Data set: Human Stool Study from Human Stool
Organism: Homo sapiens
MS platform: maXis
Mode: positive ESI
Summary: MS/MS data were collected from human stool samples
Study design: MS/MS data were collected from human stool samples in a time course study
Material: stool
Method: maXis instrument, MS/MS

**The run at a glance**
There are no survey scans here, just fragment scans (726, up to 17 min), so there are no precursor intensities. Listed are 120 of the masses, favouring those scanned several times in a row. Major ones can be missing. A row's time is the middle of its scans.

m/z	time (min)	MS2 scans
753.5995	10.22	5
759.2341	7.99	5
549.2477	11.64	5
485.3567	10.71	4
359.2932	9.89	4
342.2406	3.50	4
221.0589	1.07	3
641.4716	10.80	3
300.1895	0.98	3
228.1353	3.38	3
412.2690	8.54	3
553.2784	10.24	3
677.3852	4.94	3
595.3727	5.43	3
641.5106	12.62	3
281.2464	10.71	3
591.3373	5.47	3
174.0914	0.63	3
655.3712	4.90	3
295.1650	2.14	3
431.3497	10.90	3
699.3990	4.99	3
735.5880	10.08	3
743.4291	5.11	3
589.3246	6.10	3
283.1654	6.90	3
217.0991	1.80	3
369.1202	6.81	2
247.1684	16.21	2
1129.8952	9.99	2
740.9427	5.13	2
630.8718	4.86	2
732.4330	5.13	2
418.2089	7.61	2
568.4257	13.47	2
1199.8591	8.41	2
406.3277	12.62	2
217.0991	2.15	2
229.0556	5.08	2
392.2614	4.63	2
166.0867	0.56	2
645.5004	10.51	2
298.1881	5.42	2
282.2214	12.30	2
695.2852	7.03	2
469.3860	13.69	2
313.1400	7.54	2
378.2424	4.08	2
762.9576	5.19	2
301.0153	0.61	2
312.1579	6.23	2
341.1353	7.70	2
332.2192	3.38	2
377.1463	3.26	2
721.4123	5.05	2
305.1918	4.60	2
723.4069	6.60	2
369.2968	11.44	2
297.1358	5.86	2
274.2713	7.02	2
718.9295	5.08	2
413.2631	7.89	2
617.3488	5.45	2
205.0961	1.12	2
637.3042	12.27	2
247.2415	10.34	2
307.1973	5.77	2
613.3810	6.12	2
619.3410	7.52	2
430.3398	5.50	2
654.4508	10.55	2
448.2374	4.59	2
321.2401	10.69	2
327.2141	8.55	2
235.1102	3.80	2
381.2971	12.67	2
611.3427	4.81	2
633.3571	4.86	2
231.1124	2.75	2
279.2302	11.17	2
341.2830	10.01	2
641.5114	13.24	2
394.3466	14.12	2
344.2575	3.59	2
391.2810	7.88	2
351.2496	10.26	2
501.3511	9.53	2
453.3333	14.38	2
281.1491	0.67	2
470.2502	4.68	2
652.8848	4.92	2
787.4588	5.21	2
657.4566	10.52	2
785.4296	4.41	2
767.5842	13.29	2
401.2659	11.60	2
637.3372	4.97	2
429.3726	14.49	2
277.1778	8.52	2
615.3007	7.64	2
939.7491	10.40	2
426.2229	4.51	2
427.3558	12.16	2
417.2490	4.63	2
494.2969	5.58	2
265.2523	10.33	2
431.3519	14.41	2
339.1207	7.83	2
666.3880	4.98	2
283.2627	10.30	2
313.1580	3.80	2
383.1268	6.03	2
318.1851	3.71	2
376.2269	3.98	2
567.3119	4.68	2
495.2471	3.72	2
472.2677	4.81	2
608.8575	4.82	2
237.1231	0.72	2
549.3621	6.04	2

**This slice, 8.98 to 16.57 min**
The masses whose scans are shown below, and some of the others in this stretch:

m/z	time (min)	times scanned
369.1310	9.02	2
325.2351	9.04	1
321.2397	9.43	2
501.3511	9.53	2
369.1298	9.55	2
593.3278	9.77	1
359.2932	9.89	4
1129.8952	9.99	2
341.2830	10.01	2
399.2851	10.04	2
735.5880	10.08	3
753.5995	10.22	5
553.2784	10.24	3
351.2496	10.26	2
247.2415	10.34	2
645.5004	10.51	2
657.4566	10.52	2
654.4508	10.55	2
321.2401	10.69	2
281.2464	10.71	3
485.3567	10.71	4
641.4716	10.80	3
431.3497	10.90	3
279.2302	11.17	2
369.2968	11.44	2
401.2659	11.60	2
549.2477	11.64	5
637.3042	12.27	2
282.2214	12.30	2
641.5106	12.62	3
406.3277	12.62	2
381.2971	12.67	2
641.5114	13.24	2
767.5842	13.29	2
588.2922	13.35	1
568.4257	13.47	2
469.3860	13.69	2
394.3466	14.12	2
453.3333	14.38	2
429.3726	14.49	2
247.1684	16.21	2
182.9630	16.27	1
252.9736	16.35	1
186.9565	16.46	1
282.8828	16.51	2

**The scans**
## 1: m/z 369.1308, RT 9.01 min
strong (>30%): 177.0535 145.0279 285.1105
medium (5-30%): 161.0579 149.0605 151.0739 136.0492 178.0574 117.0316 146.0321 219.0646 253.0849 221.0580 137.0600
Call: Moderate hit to curcumin, COc1cc(C=CC(=O)CC(=O)C=Cc2ccc(O)c(OC)c2)ccc1O; C21H20O6 as [M+H]+. The formula is firmer than the structure. The spectrum does not separate it from COc1cc(C=CC(=O)C=C(O)C=Cc2ccc(O)c(OC)c2)ccc1O. Belongs to Phenylpropanoids and polyketides > Diarylheptanoids.
Peaks: 117.0316 C8H5O+; 137.0600 C8H9O2+; 145.0279 C9H5O2+; 149.0605 C9H9O2+; 151.0739 C9H11O2+; 161.0579 C10H9O2+; 177.0535 C10H9O3+; 219.0646 C12H11O4+; 221.0580 C15H9O2+; 253.0849 C16H13O3+; 285.1105 C17H17O4+

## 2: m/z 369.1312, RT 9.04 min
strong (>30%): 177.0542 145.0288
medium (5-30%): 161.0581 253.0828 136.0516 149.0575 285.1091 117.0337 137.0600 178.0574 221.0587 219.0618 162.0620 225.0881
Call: [M+H]+, C21H20O6, COc1cc(C=CC(=O)CC(=O)C=Cc2ccc(O)c(OC)c2)ccc1O, curcumin [level 2].
Peaks: 117.0337 C8H5O+; 137.0600 C8H9O2+; 145.0288 C9H5O2+; 149.0575 C9H9O2+; 161.0581 C10H9O2+; 177.0542 C10H9O3+ feruloyl acylium; 219.0618 C12H11O4+; 221.0587 C15H9O2+; 225.0881 C15H13O2+; 253.0828 C16H13O3+; 285.1091 C17H17O4+

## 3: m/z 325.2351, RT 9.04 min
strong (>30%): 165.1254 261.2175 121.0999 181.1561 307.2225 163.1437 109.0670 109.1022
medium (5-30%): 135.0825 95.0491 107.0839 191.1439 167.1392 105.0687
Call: Ion formula probably C19H33O4+. (p = 0.84).
Peaks: 95.0491 C6H7O+; 105.0687 C8H9+; 107.0839 C8H11+; 109.1022 C8H13+; 121.0999 C9H13+; 165.1254 C11H17O+; 181.1561 C12H21O+; 191.1439 C13H19O+; 261.2175 C18H29O+; 307.2225 C19H31O3+

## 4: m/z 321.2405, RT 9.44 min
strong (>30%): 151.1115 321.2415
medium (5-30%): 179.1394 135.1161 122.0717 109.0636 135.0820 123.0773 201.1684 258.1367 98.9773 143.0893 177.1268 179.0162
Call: The ion is C20H33O3+. (p = 0.94).
Peaks: 109.0636 C7H9O+; 135.1161 C10H15+; 151.1115 C10H15O+; 177.1268 C12H17O+; 321.2415 C20H33O3+ (precursor)

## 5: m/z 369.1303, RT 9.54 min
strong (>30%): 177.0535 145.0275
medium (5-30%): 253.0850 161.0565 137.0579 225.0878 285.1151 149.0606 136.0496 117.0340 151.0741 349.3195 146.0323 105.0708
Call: C21H20O6, [M+H]+: curcumin or an isomer (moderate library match). O(C)c1cc(C=CC(=O)CC(=O)C=Cc2ccc(O)c(OC)c2)ccc1O The isomer COc1cc(C=CC(=O)C=C(O)C=Cc2ccc(O)c(OC)c2)ccc1O fits about as well.
Peaks: 117.0340 C8H5O+; 137.0579 C8H9O2+; 145.0275 C9H5O2+; 149.0606 C9H9O2+; 151.0741 C9H11O2+; 177.0535 C10H9O3+; 225.0878 C15H13O2+; 253.0850 C16H13O3+

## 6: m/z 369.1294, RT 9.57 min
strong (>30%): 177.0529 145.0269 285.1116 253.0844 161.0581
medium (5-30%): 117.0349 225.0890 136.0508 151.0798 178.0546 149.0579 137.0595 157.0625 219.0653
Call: curcumin, COc1cc(C=CC(=O)CC(=O)C=Cc2ccc(O)c(OC)c2)ccc1O or a close isomer (C21H20O6, [M+H]+). (p = 0.95). Class: Diarylheptanoids.
Peaks: 137.0595 C8H9O2+; 145.0269 C9H5O2+; 149.0579 C9H9O2+; 157.0625 C11H9O+; 161.0581 C10H9O2+; 177.0529 C10H9O3+; 219.0653 C12H11O4+; 225.0890 C15H13O2+; 253.0844 C16H13O3+; 285.1116 C17H17O4+
Structure candidates for C21H20O6 [M+H]+, most likely first: curcumin, COc1cc(C=CC(=O)CC(=O)C=Cc2ccc(O)c(OC)c2)ccc1O 41%; not listed 59%

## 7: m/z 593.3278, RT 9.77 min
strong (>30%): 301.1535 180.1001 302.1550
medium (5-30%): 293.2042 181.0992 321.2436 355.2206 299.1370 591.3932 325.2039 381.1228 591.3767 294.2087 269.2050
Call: Ion C33H45N4O6+, likely [M+H]+ of C33H44N4O6; structure open. (p = 0.90). Class: Tetrapyrroles and derivatives. This scan alone may not settle the call.
Peaks: 180.1001 C10H14NO2+; 181.0992 C14H13+; 293.2042 C13H29N2O5+; 299.1370 C17H19N2O3+; 301.1535 C17H21N2O3+; 355.2206 C18H31N2O5+

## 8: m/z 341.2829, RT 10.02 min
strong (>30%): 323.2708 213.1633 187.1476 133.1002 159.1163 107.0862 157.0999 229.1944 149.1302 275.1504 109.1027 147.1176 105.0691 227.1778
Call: The ion is C24H37O+. (p = 1.00).
Peaks: 105.0691 C8H9+; 107.0862 C8H11+; 133.1002 C10H13+; 147.1176 C11H15+; 149.1302 C11H17+; 157.0999 C12H13+; 159.1163 C12H15+; 187.1476 C14H19+; 213.1633 C16H21+; 227.1778 C17H23+; 229.1944 C17H25+; 323.2708 C24H35+

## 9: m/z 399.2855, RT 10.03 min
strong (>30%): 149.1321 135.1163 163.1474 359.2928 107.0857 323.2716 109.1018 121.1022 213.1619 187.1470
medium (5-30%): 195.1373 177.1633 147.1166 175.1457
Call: [M+Na]+ of Lithocholic acid (C24H40O3); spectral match. CC(CCC(=O)O)C1CCC2C3CCC4CC(O)CCC4(C)C3CCC12C. (Steroids and steroid derivatives).
Peaks: 107.0857 C8H11+; 109.1018 C8H13+; 121.1022 C9H13+; 135.1163 C10H15+; 147.1166 C11H15+; 149.1321 C11H17+; 163.1474 C12H19+; 177.1633 C13H21+; 187.1470 C14H19+; 195.1373 C12H19O2+

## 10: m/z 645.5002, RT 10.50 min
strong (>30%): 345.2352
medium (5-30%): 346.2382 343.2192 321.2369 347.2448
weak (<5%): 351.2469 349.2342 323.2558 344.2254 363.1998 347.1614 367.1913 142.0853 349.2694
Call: Ranked ion formulas (unconfirmed): C35H69N2O8+, score 0.12. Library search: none.

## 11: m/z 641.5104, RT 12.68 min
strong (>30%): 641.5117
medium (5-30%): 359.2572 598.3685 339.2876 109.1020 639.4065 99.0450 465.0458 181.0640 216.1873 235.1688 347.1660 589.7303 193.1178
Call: Ion formula probably C41H69O5+.

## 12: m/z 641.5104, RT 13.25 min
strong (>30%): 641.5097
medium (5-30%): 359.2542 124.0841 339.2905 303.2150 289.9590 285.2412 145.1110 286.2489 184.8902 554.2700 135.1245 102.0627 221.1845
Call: Ion formula probably C41H69O5+.

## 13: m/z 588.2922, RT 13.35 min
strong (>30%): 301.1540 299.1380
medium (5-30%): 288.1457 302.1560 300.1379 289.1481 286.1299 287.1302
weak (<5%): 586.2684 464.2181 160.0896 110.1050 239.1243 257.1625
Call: Ranked ion formulas (unconfirmed): C35H42NO7+, score 0.22. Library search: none.

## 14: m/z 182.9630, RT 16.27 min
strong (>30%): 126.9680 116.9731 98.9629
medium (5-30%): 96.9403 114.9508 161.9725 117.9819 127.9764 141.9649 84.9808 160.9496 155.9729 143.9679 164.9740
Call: Reads as inorganic or metal-containing ion. This scan alone may not settle the call. (p = 0.72)

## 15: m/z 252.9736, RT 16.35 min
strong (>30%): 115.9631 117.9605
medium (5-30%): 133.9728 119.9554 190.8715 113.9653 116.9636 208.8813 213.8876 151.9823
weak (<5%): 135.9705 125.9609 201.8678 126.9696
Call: Reads as inorganic or metal-containing ion. (p = 0.80)

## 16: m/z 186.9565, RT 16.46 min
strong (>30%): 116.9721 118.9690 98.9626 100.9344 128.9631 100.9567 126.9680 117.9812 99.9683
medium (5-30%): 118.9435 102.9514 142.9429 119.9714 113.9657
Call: Reads as inorganic or metal-containing ion. (p = 0.80)

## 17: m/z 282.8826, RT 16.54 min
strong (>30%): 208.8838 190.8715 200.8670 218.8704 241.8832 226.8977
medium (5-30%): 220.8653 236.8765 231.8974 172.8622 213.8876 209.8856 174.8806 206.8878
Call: Reads as inorganic or metal-containing ion. (p = 0.80)

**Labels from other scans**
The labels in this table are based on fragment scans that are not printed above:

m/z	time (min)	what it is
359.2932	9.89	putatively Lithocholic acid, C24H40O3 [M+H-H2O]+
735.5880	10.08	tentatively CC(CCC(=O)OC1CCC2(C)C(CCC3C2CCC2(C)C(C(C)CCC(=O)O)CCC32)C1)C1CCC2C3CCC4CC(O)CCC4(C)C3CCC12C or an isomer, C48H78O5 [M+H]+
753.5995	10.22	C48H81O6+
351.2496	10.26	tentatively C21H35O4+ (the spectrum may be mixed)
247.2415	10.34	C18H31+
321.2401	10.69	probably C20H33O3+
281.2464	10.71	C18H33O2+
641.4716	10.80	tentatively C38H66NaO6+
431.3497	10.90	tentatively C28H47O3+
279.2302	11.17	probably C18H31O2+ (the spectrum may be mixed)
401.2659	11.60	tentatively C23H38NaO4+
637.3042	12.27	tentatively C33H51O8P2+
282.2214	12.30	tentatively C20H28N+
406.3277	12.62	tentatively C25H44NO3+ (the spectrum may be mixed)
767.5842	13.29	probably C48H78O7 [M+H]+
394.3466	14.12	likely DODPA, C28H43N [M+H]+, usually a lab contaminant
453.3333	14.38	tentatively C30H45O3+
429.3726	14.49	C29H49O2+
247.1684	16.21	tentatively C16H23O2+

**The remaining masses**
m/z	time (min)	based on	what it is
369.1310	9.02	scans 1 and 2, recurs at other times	putatively curcumin, C21H20O6 [M+H]+ (perhaps background, or a peak's tail)
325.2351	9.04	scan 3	tentatively C19H33O4+
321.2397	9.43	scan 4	C20H33O3+
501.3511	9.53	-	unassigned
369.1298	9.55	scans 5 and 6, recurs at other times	curcumin or an isomer, C21H20O6 [M+H]+ (perhaps background, or a peak's tail)
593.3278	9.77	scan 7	probably C33H44N4O6 [M+H]+
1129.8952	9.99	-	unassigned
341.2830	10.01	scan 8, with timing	probably [M+H-2H2O]+ of the molecule that gives 399.2851 (putatively Lithocholic acid)
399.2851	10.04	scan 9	putatively Lithocholic acid, C24H40O3 [M+Na]+
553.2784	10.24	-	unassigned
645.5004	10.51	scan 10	unassigned
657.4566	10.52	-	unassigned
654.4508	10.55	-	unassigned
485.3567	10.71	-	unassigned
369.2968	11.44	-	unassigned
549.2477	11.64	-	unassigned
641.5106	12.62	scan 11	tentatively C41H69O5+
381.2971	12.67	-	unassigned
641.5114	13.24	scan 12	tentatively C41H69O5+
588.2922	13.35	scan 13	unassigned
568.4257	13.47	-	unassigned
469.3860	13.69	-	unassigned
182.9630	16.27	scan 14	probably an inorganic or metal-containing ion
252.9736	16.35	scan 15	probably an inorganic or metal-containing ion
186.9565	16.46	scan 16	probably an inorganic or metal-containing ion
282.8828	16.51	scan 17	probably an inorganic or metal-containing ion

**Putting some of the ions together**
- At 10.04 min, 2 masses probably come from one molecule, putatively Lithocholic acid (C24H40O3): 399.2851 [M+Na]+ and 341.2830 [M+H-2H2O]+.